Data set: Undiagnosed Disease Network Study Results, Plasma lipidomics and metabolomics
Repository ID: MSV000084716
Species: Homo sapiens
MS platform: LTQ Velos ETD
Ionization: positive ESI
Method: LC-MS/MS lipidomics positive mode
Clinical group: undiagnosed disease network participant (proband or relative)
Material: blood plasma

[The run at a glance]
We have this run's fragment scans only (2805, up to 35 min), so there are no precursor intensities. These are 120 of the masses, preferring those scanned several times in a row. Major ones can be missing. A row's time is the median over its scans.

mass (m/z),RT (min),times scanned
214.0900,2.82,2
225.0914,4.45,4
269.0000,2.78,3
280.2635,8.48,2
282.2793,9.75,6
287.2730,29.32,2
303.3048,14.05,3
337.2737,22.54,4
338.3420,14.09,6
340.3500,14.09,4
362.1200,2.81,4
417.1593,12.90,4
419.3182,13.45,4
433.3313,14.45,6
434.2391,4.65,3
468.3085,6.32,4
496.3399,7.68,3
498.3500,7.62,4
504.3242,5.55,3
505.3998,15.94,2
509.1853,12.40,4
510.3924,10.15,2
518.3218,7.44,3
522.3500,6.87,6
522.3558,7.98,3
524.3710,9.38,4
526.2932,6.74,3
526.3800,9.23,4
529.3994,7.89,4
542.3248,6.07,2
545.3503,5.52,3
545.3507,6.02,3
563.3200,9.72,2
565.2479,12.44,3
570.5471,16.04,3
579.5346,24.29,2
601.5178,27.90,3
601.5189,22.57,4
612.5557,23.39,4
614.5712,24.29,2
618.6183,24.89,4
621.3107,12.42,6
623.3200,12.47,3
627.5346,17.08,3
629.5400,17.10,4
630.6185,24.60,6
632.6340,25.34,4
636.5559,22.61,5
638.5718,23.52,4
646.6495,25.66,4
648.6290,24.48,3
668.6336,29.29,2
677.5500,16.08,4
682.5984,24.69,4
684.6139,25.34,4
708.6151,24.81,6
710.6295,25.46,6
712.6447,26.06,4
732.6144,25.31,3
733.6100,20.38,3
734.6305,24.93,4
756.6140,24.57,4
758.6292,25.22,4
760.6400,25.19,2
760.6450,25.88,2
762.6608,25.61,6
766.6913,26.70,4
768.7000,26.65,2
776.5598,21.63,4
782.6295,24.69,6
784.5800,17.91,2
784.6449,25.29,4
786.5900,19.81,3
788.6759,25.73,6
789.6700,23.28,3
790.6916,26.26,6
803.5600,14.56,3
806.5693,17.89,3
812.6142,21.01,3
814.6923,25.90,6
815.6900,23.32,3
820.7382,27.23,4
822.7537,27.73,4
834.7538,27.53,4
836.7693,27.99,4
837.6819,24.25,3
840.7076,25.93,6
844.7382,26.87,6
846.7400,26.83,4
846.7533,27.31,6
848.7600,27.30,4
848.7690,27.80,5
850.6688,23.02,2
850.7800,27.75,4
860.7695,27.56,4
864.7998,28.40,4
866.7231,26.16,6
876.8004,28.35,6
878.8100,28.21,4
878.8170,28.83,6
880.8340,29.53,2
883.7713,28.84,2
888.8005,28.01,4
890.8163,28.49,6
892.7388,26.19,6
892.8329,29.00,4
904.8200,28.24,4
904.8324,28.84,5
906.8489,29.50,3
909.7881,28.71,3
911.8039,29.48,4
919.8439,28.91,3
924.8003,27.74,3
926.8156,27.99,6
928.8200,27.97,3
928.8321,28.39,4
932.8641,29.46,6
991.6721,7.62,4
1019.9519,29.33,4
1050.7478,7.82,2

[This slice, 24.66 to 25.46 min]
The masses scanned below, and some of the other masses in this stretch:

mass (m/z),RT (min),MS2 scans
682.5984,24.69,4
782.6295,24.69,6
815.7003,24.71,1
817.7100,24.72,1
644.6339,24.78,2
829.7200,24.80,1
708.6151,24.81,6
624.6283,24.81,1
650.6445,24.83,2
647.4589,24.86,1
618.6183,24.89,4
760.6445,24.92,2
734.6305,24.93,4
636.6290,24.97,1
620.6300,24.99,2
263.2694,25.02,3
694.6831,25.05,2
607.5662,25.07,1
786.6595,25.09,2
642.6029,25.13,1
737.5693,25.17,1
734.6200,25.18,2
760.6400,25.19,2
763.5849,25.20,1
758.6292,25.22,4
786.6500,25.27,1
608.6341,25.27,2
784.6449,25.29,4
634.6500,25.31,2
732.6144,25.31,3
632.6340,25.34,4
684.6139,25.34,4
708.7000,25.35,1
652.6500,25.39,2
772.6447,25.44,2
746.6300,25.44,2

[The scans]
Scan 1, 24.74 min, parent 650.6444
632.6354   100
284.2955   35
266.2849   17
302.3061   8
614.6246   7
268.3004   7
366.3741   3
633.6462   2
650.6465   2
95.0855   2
A weak lead: Cer 42:1;O2, C42H83NO3, [M+H]+.
Peak assignments:
m/z 266.2849 C18H36N+
m/z 268.3004 C18H38N+
m/z 284.2955 C18H38NO+
m/z 302.3061 C18H40NO2+
m/z 614.6246 C42H80NO+
m/z 632.6354 C42H82NO2+
m/z 650.6465 precursor

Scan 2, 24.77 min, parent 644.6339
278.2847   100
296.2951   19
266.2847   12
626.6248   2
Ion formula C43H82NO2+; adduct and structure open. Likely class: Sphingolipids.
Peak assignments:
m/z 266.2847 C18H36N+
m/z 278.2847 C19H36N+
m/z 296.2951 C19H38NO+

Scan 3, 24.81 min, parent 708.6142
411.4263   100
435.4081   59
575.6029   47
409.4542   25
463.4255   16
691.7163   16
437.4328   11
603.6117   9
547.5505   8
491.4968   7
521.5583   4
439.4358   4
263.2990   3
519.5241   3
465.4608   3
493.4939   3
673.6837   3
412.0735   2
Ion formula C43H82NO6+; adduct and structure open. This scan alone may not settle the call.

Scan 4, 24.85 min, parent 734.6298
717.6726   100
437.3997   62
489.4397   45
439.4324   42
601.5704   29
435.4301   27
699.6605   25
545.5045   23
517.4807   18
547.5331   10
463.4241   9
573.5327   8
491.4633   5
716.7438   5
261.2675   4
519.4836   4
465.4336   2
Best ion formula, uncertain: C45H84NO6+. This scan alone may not settle the call.

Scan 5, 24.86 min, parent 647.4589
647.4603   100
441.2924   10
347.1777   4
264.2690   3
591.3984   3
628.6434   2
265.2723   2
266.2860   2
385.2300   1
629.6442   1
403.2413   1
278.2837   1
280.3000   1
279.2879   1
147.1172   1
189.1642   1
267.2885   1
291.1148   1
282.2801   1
C42H64O3P+; most likely C42H63O3P as [M+H]+. No structure assigned. Likely class: Benzene and substituted derivatives.
Peak assignments:
m/z 147.1172 C11H15+
m/z 189.1642 C14H21+
m/z 291.1148 C16H20O3P+
m/z 347.1777 C20H28O3P+
m/z 403.2413 C24H36O3P+
m/z 591.3984 C38H56O3P+
m/z 647.4603 precursor

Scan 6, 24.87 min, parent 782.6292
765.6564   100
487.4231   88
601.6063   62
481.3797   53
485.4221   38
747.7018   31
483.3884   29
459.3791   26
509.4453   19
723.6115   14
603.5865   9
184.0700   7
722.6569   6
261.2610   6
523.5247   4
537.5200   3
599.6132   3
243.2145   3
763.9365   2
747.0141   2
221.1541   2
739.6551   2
Ion formula C49H84NO6+; adduct and structure open. This scan alone may not settle the call.

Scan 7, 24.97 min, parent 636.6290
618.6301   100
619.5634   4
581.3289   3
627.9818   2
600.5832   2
Best ion formula, uncertain: C41H82NO3+. Much of the strong signal is not assigned to this ion.

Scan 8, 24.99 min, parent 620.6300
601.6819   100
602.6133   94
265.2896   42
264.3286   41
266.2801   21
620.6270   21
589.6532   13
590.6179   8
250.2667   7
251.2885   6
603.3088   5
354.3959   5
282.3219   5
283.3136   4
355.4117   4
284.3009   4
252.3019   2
Likely inorganic or metal-containing ion. This scan alone may not settle the call.

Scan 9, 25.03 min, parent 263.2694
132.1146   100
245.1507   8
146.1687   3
Best ion formula, uncertain: C14H35N2O2+. This scan alone may not settle the call.

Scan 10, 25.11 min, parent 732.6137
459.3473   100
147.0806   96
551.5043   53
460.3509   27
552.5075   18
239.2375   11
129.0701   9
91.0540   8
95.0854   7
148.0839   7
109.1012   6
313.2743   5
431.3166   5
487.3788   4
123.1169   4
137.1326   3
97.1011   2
C45H82NO6+; most likely C45H78O6 as [M+NH4]+. No structure assigned. Likely class: Glycerolipids.
Peak assignments:
m/z 91.0540 C7H7+
m/z 95.0854 C7H11+
m/z 109.1012 C8H13+
m/z 129.0701 C10H9+
m/z 147.0806 C10H11O+
m/z 239.2375 C16H31O+
m/z 313.2743 C19H37O3+
m/z 431.3166 C27H43O4+
m/z 459.3473 C29H47O4+
m/z 487.3788 C31H51O4+
m/z 551.5043 C35H67O4+
Structure candidates for C45H78O6 [M+NH4]+, most likely first:
CCCCCCCCCCCCCCCC(=O)OCC(COC(=O)CCCc1ccccc1)OC(=O)CCCCCCCCCCCCCCC (in silico): 11%
CCCCCCCCCCCCCCCC(=O)OCC(COC(=O)CCCCCCCCCCCCCCC)OC(=O)CCCc1ccccc1 (in silico): 8%
not listed: 81%

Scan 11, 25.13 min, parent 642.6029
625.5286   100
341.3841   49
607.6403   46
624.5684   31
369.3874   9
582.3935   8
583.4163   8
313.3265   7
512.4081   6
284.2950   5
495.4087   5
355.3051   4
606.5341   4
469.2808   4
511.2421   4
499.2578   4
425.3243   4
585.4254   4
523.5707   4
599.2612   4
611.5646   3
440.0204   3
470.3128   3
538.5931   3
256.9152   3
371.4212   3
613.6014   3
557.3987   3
Best ion formula, uncertain: C39H80NO5+.

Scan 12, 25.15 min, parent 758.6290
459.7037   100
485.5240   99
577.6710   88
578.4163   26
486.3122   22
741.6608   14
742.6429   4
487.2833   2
Best ion formula, uncertain: C47H84NO6+. This scan alone may not settle the call. Much of the strong signal is not assigned to this ion.

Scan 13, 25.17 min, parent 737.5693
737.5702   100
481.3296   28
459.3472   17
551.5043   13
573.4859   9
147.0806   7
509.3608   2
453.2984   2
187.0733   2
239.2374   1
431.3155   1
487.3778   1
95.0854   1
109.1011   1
Best ion formula, uncertain: C45H78NaO6+.
Peak assignments:
m/z 147.0806 C10H11O+
m/z 187.0733 C10H12NaO2+
m/z 239.2374 C16H31O+
m/z 431.3155 C27H43O4+
m/z 453.2984 C27H42NaO4+
m/z 459.3472 C29H47O4+
m/z 481.3296 C29H46NaO4+
m/z 509.3608 C31H50NaO4+
m/z 551.5043 C35H67O4+
m/z 737.5702 precursor

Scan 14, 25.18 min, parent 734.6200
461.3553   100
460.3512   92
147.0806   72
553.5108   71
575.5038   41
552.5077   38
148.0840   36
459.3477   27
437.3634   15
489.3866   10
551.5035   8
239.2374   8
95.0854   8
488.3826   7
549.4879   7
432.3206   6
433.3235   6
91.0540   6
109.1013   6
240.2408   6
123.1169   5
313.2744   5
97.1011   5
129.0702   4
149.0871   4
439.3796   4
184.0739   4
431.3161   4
Best ion formula, uncertain: C45H82NO6+. What was isolated is the M+2 isotope of that ion.

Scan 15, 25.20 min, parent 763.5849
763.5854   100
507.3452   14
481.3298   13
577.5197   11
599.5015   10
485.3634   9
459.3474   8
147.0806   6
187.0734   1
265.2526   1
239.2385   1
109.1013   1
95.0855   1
Best ion formula, uncertain: C47H80NaO6+.
Peak assignments:
m/z 109.1013 C8H13+
m/z 147.0806 C10H11O+
m/z 187.0734 C10H12NaO2+
m/z 265.2526 C18H33O+
m/z 459.3474 C29H47O4+
m/z 485.3634 C31H49O4+
m/z 507.3452 C31H48NaO4+
m/z 577.5197 C37H69O4+
m/z 763.5854 precursor

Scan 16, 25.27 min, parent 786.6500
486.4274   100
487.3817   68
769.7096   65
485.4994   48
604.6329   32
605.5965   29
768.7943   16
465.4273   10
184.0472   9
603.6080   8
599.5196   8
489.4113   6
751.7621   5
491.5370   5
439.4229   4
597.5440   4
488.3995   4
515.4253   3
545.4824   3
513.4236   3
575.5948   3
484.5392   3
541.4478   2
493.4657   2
Best ion formula, uncertain: C49H86NO6+. What was isolated is the M+2 isotope of that ion.

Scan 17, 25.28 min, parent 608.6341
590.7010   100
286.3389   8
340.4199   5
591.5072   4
Best ion formula, uncertain: C40H82NO2+. Much of the strong signal is not assigned to this ion.

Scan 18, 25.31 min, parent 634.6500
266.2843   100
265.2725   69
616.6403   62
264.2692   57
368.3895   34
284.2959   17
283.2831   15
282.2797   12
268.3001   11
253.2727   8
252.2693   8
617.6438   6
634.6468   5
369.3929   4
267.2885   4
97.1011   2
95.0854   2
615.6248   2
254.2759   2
Best ion formula, uncertain: C42H84NO2+.
Peak assignments:
m/z 252.2693 C17H34N+
m/z 264.2692 C18H34N+
m/z 266.2843 C18H36N+
m/z 268.3001 C18H38N+
m/z 282.2797 C18H36NO+
m/z 284.2959 C18H38NO+
m/z 368.3895 C24H50NO+
m/z 616.6403 C42H82NO+
m/z 634.6468 precursor
Structure candidates for C42H83NO2 [M+H]+, most likely first:
N-[(E,2S,3R)-3-hydroxyoctadec-4-en-2-yl]tetracosanamide, CCCCCCCCCCCCCC=CC(O)C(C)NC(=O)CCCCCCCCCCCCCCCCCCCCCCC: 12%
CCCCCCCCCCCCCC=CC(O)CCNC(=O)CCCCCCCCCCCCCCCCCCCCCCC (in silico): 5%
CCCCCCCCCCCCCC=CCC(CO)NC(=O)CCCCCCCCCCCCCCCCCCCCCCC (in silico): 3%
not listed: 80%

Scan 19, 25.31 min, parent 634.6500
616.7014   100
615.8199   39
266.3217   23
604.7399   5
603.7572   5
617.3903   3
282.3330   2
Ion formula C42H84NO2+; adduct and structure open. This scan alone may not settle the call. Much of the strong signal is not assigned to this ion.

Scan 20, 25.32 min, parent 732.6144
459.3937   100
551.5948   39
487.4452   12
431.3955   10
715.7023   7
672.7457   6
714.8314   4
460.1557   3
Ion formula C45H82NO6+; adduct and structure open. Likely class: Glycerolipids. This scan alone may not settle the call.

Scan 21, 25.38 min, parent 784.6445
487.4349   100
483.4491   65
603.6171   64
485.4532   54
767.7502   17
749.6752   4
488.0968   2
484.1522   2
Ion formula C49H86NO6+; adduct and structure open. This scan alone may not settle the call.

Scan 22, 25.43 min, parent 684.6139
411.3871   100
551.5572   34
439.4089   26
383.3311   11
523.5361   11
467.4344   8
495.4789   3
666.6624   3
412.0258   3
Best ion formula, uncertain: C41H82NO6+. This scan alone may not settle the call.

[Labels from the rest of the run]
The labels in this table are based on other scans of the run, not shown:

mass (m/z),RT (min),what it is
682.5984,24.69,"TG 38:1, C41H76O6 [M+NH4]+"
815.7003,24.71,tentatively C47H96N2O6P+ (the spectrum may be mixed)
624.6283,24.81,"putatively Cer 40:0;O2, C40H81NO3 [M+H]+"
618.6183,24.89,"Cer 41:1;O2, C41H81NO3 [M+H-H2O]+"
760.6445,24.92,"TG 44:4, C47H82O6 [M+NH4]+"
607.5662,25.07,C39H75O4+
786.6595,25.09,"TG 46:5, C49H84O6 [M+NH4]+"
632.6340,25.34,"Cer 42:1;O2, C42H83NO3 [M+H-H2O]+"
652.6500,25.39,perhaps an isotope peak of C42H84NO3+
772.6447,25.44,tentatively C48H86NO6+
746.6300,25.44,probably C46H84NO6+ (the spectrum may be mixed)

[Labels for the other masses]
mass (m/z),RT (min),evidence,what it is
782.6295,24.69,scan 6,probably C49H84NO6+
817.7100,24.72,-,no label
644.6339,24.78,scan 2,C43H82NO2+
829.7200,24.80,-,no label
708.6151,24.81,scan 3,probably C43H82NO6+
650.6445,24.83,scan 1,"tentatively Cer 42:1;O2, C42H83NO3 [M+H]+"
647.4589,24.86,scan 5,probably C42H63O3P [M+H]+
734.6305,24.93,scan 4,tentatively C45H84NO6+
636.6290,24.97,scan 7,tentatively C41H82NO3+ (the spectrum may be mixed)
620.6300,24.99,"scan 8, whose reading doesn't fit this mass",no label
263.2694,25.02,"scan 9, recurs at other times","tentatively C14H35N2O2+ (perhaps background, or a peak's tail)"
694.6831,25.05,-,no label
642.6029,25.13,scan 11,tentatively C39H80NO5+
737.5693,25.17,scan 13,tentatively C45H78NaO6+
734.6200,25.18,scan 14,perhaps an isotope peak of C45H82NO6+
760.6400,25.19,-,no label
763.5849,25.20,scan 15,tentatively C47H80NaO6+
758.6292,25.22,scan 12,tentatively C47H84NO6+ (the spectrum may be mixed)
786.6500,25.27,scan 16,perhaps an isotope peak of C49H86NO6+
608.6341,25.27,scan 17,tentatively C40H82NO2+ (the spectrum may be mixed)
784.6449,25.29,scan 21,probably C49H86NO6+
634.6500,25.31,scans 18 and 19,tentatively C42H84NO2+
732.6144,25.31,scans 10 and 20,probably C45H78O6 [M+NH4]+
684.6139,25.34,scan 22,tentatively C41H82NO6+
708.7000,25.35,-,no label